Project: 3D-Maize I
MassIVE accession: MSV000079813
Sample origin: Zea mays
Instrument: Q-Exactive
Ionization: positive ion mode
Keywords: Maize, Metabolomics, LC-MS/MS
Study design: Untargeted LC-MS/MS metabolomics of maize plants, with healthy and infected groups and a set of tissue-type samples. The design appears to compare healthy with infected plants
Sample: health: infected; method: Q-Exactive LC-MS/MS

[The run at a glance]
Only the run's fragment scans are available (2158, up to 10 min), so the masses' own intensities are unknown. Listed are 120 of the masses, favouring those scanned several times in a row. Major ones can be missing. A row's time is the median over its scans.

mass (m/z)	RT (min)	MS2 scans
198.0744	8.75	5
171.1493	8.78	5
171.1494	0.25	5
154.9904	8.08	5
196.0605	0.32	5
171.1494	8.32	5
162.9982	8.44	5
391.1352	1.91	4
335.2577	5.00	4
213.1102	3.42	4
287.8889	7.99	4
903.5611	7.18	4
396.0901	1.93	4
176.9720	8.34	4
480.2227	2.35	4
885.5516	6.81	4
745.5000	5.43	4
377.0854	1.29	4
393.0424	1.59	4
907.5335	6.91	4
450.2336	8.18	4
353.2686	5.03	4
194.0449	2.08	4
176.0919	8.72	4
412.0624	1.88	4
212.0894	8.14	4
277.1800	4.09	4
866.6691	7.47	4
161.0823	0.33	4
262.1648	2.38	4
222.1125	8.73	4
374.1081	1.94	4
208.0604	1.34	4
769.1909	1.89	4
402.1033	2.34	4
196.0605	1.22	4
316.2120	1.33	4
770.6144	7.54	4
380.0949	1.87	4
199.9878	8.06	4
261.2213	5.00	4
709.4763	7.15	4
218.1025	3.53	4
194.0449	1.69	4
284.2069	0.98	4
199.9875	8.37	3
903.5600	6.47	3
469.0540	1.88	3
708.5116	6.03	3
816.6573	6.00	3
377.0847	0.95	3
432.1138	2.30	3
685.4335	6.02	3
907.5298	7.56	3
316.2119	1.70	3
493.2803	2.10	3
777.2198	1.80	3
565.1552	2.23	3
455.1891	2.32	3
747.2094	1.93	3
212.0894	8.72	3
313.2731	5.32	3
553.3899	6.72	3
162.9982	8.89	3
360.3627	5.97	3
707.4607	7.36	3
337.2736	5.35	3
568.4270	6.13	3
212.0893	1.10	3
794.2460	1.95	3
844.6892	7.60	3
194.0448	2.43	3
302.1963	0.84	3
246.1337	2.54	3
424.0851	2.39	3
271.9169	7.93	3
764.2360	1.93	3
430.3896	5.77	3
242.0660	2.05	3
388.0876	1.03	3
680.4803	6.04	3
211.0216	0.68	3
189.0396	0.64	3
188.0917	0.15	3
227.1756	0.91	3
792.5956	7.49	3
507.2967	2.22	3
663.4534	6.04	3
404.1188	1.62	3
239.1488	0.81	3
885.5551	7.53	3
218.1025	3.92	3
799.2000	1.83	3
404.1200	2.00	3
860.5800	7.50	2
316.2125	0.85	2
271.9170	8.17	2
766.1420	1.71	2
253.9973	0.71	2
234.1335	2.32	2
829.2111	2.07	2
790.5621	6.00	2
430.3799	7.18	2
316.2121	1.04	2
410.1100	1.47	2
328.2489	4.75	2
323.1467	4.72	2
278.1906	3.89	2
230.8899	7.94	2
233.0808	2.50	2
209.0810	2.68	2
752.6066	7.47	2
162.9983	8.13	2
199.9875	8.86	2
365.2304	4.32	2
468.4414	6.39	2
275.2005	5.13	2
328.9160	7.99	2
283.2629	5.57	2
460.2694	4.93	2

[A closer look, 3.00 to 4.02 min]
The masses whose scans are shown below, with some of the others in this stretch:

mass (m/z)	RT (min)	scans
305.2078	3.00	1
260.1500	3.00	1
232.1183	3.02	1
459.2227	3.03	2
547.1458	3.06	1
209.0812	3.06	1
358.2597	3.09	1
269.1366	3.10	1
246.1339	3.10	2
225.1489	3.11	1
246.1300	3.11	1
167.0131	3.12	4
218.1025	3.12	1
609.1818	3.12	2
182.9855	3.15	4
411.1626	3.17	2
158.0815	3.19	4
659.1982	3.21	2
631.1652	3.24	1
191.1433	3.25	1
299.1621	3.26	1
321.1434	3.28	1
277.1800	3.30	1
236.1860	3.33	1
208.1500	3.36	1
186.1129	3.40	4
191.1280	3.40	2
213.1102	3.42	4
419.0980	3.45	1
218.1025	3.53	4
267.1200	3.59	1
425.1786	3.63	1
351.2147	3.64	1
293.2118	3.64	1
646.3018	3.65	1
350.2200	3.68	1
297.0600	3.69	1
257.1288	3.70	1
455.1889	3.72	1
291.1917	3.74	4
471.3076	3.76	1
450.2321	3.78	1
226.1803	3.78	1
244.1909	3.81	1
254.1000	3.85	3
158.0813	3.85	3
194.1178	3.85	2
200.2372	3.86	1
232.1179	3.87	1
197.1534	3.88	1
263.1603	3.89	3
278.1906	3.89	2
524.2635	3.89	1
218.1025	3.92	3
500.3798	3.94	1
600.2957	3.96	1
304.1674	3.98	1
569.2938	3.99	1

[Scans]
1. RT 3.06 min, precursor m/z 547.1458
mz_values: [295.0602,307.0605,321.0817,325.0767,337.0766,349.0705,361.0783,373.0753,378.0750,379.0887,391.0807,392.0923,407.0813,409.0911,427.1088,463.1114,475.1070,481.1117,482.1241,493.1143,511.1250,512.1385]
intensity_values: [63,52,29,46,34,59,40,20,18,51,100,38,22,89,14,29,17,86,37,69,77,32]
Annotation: Composition C26H27O13+; not identified further. Likely class: Flavonoids.
Annotated peaks: 295.0602: C17H11O5+; 307.0605: C18H11O5+; 321.0817: C12H17O10+; 325.0767: C11H17O11+; 337.0766: C12H17O11+; 349.0705: C20H13O6+; 361.0783: C14H17O11+; 378.0750: C21H14O7+•; 379.0887: C14H19O12+; 407.0813: C15H19O13+; 409.0911: C22H17O8+; 482.1241: C25H22O10+•; 493.1143: C26H21O10+ (loss of 3 H2O); 511.1250: C26H23O11+ (loss of 2 H2O)

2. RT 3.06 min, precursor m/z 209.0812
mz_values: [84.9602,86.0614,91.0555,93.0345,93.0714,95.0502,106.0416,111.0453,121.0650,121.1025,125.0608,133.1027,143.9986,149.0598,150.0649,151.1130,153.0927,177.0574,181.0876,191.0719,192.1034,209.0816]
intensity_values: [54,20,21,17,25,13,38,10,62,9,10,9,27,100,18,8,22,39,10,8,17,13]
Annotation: Composition C11H13O4+; not identified further. A better scan would help confirm this.

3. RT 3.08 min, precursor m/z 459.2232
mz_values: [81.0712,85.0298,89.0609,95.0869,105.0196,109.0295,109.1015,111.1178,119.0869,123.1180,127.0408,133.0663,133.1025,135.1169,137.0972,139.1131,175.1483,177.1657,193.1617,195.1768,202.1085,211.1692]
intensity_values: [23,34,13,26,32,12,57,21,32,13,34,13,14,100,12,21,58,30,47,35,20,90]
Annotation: Tentative composition C22H35O10+. A better scan would help confirm this.
Annotated peaks: 89.0609: C4H9O2+; 109.0295: C6H5O2+; 109.1015: C8H13+; 111.1178: C8H15+; 123.1180: C9H15+; 133.1025: C10H13+; 135.1169: C10H15+; 137.0972: C9H13O+; 139.1131: C9H15O+; 175.1483: C13H19+; 211.1692: C13H23O2+

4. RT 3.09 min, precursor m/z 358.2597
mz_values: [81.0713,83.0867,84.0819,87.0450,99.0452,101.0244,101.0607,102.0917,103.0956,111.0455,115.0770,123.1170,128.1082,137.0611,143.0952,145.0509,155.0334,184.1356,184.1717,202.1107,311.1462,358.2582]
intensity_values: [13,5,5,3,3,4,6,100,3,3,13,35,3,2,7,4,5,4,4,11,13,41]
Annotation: Candidate ion formulas, none certain: C19H36NO5+, score 0.44. Fragments with one fitting formula: 123.1170 C9H15+, 102.0917 C5H12NO+, 101.0607 C5H9O2+.

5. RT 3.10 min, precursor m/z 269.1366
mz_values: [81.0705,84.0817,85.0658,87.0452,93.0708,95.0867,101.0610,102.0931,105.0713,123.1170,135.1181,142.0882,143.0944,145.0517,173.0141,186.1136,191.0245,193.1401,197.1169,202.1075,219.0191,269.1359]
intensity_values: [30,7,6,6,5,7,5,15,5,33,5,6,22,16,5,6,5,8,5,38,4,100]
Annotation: Fragments with one fitting formula: 123.1170 C9H15+, 93.0708 C7H9+, 85.0658 C5H9O+, 84.0817 C5H10N+, 81.0705 C6H9+. Often a marker: 84.0817 (lysine or pipecolate immonium); isomers are possible.

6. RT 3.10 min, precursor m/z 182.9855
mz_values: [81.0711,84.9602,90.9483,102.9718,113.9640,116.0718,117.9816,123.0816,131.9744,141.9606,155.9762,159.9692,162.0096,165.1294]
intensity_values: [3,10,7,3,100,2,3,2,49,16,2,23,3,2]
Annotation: Likely inorganic or metal-containing ion.

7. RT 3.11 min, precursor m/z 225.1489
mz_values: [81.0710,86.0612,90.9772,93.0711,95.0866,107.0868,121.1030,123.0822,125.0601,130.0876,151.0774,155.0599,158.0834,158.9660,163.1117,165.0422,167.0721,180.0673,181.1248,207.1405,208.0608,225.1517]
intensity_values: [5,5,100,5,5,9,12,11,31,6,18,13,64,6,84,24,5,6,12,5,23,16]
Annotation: C13H21O3+; most likely C13H20O3 as [M+H]+. No structure assigned. Much of the strong signal is not assigned to this ion.

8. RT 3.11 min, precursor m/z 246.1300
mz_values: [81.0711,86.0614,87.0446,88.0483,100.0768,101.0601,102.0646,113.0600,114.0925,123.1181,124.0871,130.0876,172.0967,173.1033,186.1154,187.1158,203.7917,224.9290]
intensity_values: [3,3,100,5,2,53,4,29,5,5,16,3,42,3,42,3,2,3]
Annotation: Not annotated.

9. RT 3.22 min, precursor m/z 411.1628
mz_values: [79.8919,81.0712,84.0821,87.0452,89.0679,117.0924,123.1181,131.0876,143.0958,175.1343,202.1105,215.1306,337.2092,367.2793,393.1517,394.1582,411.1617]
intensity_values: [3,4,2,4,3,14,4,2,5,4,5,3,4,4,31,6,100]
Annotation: Composition C18H28NaO9+; not identified further. Another ion of the same compound would help confirm this.

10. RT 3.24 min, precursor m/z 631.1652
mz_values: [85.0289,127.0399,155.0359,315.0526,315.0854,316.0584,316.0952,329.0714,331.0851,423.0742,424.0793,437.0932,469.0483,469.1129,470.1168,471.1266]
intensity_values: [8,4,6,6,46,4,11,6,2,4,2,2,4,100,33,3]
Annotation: C28H32NaO15+; most likely C28H32O15 as [M+Na]+. No structure assigned. Another ion of the same compound would help confirm this.
Annotated peaks: 85.0289: C4H5O2+; 315.0526: C7H16NaO12+; 315.0854: C15H16NaO6+; 316.0952: C17H16O6+•; 469.1129: C22H22NaO10+

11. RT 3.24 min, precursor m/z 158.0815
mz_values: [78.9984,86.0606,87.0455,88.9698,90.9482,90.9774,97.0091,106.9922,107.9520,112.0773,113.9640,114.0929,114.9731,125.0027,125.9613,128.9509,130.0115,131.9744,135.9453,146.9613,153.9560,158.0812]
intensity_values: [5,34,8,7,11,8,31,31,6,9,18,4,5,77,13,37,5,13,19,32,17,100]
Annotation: Composition C7H12NO3+; not identified further. Another ion of the same compound would help confirm this. Much of the strong signal is not assigned to this ion.

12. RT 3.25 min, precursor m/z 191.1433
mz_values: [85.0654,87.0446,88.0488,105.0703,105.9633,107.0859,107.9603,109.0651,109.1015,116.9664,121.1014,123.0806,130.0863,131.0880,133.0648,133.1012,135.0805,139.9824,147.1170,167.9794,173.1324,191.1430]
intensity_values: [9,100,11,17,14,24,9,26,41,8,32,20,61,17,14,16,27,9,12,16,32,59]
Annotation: Composition C13H19O+; not identified further.
Annotated peaks: 85.0654: C5H9O+; 105.0703: C8H9+ (loss of C5H10O); 107.0859: C8H11+ (loss of C5H8O); 109.0651: C7H9O+ (loss of C6H10); 109.1015: C8H13+ (loss of C5H6O); 121.1014: C9H13+ (loss of C4H6O); 123.0806: C8H11O+ (loss of C5H8); 133.0648: C9H9O+ (loss of C4H10); 133.1012: C10H13+ (loss of C3H6O); 135.0805: C9H11O+ (loss of C4H8); 147.1170: C11H15+ (loss of C2H4O); 173.1324: C13H17+ (loss of H2O); 191.1430: C13H19O+ (precursor)
Chance of each structure for C13H18O [M+H]+: 4-(2,6,6-trimethylcyclohex-2-en-1-ylidene)but-3-en-2-one, CC(=O)C=C=C1C(C)=CCCC1(C)C 32%; 4-[(E)-but-2-enylidene]-3,5,5-trimethylcyclohex-2-en-1-one, CC=CC=C1C(C)=CC(=O)CC1(C)C 7%; none of these 61%

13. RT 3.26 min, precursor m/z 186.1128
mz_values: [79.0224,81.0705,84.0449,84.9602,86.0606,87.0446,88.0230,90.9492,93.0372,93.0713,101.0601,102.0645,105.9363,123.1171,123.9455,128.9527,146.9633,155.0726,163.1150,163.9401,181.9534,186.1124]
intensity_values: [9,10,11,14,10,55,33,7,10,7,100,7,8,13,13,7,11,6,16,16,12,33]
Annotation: Tentative composition C9H16NO3+.
Annotated peaks: 81.0705: C6H9+; 84.0449: C4H6NO+; 86.0606: C4H8NO+; 87.0446: C4H7O2+ (loss of C5H9NO); 101.0601: C5H9O2+ (loss of C4H7NO); 186.1124: C9H16NO3+ (precursor)

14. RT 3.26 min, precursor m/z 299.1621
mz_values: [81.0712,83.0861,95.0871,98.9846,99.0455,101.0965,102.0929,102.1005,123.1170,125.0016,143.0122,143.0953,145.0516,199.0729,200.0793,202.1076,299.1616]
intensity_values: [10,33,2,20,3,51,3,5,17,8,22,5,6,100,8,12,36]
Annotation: Likely Bis(2-butoxyethyl) hydrogen phosphate, CCCCOCCOP(=O)(O)OCCOCCCC or a close isomer (C12H27O6P, [M+H]+). Likely class: Organic phosphoric acids and derivatives. A better scan would help confirm this.
Annotated peaks: 83.0861: C6H11+; 98.9846: H4O4P+; 101.0965: C6H13O+; 123.1170: C9H15+; 199.0729: C6H16O5P+; 299.1616: C12H28O6P+ (precursor)
Chance of each structure for C12H27O6P [M+H]+: Bis(2-butoxyethyl) hydrogen phosphate, CCCCOCCOP(=O)(O)OCCOCCCC 28%; none of these 72%

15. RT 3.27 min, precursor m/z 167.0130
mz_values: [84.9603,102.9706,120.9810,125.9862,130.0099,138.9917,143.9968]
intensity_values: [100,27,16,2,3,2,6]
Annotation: Likely inorganic or metal-containing ion.

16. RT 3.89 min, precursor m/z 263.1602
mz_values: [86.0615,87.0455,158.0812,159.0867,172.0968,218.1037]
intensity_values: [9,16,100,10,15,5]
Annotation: Tentative composition C11H23N2O5+.
Annotated peaks: 158.0812: C7H12NO3+; 172.0968: C8H14NO3+ (loss of C3H9NO2); 218.1037: C9H16NO5+ (loss of C2H7N)
Chance of each structure: NCCOCCOCCNC(=O)CCCC(=O)O as [M+H]+ 6%; 2-(butanoylamino)-5-ethoxy-5-oxopentanoic acid, CCCC(=O)NC(CCC(=O)OCC)C(=O)O as [M+NH4]+ 6%; none of these 88%

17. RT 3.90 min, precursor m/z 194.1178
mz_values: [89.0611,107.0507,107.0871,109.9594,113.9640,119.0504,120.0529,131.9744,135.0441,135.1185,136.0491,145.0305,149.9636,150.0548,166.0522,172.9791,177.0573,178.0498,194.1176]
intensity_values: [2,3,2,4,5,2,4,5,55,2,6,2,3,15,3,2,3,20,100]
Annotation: Composition C11H16NO2+; not identified further. A better scan would help confirm this.
Annotated peaks: 135.0441: C8H7O2+ (loss of C3H9N); 150.0548: C8H8NO2+ (loss of C3H8); 194.1176: C11H16NO2+ (precursor)

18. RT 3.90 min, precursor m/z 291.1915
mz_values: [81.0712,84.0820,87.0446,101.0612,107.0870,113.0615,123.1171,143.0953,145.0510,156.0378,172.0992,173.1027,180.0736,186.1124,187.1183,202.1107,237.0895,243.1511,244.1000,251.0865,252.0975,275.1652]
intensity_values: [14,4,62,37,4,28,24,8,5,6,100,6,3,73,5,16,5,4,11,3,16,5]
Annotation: Candidate ion formulas, none certain: C13H27N2O5+, score 0.22. Fragments with one fitting formula: 123.1171 C9H15+, 87.0446 C4H7O2+.

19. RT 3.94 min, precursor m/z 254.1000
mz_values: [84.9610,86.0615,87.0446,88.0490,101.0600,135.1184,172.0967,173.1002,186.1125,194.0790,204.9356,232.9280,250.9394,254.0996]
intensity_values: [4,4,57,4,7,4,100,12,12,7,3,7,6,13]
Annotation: Tentatively 2-[acetyl(2-acetyloxyethyl)amino]ethyl acetate, CC(=O)OCCN(CCOC(C)=O)C(C)=O (C10H17NO5, [M+Na]+). Likely class: Carboxylic acids and derivatives.
Annotated peaks: 87.0446: C4H7O2+; 101.0600: C5H9O2+; 172.0967: C8H14NO3+ (loss of C2H3NaO2); 186.1125: C9H16NO3+ (loss of CHNaO2); 194.0790: C8H13NNaO3+ (loss of C2H4O2); 254.0996: C10H17NNaO5+ (precursor)
Chance of each structure for C10H17NO5 [M+Na]+: 2-[acetyl(2-acetyloxyethyl)amino]ethyl acetate, CC(=O)OCCN(CCOC(C)=O)C(C)=O 63%; none of these 37%

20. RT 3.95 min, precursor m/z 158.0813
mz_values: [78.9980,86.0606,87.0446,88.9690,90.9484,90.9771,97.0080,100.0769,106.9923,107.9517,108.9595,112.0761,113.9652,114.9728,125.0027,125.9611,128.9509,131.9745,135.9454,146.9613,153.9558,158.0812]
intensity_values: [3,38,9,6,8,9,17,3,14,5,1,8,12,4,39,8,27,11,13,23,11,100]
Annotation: Composition C7H12NO3+; not identified further. Another ion of the same compound would help confirm this. Much of the strong signal is not assigned to this ion.

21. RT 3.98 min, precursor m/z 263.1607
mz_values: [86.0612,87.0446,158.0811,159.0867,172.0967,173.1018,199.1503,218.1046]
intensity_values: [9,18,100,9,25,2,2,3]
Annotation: Tentative composition C11H23N2O5+. A better scan would help confirm this.
Annotated peaks: 86.0612: C4H8NO+; 87.0446: C4H7O2+; 158.0811: C7H12NO3+; 172.0967: C8H14NO3+ (loss of C3H9NO2)

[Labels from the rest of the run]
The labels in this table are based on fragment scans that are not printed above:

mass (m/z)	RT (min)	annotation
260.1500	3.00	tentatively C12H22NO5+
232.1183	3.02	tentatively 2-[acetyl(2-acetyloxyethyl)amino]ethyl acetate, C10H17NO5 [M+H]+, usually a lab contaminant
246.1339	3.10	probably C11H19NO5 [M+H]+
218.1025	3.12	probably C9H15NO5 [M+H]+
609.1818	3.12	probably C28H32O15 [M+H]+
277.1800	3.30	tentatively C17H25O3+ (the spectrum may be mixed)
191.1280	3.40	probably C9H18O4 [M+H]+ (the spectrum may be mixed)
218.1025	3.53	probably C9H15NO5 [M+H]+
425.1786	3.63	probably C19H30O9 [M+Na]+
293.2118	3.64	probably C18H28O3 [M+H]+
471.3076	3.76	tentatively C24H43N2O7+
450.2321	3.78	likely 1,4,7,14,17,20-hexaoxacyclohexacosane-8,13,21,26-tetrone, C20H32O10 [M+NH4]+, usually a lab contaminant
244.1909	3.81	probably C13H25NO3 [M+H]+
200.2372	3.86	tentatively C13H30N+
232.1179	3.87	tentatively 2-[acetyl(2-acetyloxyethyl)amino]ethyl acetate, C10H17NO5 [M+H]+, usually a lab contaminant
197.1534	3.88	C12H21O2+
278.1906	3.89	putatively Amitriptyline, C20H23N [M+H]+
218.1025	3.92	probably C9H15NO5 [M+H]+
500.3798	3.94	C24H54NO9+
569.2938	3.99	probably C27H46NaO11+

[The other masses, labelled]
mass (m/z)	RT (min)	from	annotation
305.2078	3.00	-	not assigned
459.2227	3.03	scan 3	tentatively C22H35O10+
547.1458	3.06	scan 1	C26H27O13+
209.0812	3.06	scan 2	probably C11H13O4+
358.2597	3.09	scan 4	not assigned
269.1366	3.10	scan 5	not assigned
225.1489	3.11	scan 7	probably C13H20O3 [M+H]+ (the spectrum may be mixed)
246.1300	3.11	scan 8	not assigned
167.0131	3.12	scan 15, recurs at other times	probably an inorganic or metal-containing ion (perhaps background, or a peak's tail)
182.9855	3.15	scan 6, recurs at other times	probably an inorganic or metal-containing ion (perhaps background, or a peak's tail)
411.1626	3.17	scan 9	probably C18H28NaO9+
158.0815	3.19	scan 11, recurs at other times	probably C7H12NO3+ (the spectrum may be mixed) (perhaps background, or a peak's tail)
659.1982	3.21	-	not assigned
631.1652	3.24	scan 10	probably C28H32O15 [M+Na]+
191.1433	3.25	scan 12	C13H19O+
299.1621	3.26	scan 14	likely Bis(2-butoxyethyl) hydrogen phosphate or an isomer, C12H27O6P [M+H]+, usually a lab contaminant
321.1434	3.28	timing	probably [M+Na]+ of the molecule that gives 299.1621 (likely Bis(2-butoxyethyl) hydrogen phosphate or an isomer), usually a lab contaminant
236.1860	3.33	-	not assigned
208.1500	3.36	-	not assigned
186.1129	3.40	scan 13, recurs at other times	tentatively C9H16NO3+ (perhaps background, or a peak's tail)
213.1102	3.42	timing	probably [M+Na]+ of the molecule that gives 191.1280 (C9H18O4)
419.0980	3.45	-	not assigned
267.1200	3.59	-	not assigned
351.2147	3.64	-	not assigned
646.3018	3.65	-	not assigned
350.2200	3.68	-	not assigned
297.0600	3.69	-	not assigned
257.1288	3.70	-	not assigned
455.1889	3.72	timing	probably [M+Na]+ of the molecule that gives 450.2321 (C20H32O10), usually a lab contaminant
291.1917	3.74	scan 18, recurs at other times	not assigned (perhaps background, or a peak's tail)
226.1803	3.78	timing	probably [M+H-H2O]+ of the molecule that gives 244.1909 (C13H25NO3)
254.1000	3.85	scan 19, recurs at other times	tentatively 2-[acetyl(2-acetyloxyethyl)amino]ethyl acetate, C10H17NO5 [M+Na]+, usually a lab contaminant (perhaps background, or a peak's tail)
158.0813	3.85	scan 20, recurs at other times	probably C7H12NO3+ (the spectrum may be mixed) (perhaps background, or a peak's tail)
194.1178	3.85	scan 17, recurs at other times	probably C11H16NO2+ (perhaps background, or a peak's tail)
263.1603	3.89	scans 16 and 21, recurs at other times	tentatively C11H23N2O5+ (perhaps background, or a peak's tail)
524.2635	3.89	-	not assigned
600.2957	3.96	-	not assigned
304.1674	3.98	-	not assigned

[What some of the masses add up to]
- At 3.26 min, 2 masses probably come from one molecule, likely Bis(2-butoxyethyl) hydrogen phosphate or an isomer (C12H27O6P), usually a lab contaminant: 299.1621 [M+H]+ and 321.1434 [M+Na]+.
- At 3.40 min, 2 masses probably come from one molecule, C9H18O4: 191.1280 [M+H]+ and 213.1102 [M+Na]+.
- At 3.78 min, 2 masses probably come from one molecule, likely 1,4,7,14,17,20-hexaoxacyclohexacosane-8,13,21,26-tetrone (C20H32O10), usually a lab contaminant: 450.2321 [M+NH4]+ and 455.1889 [M+Na]+.
- At 3.81 min, 2 masses probably come from one molecule, C13H25NO3: 244.1909 [M+H]+ and 226.1803 [M+H-H2O]+.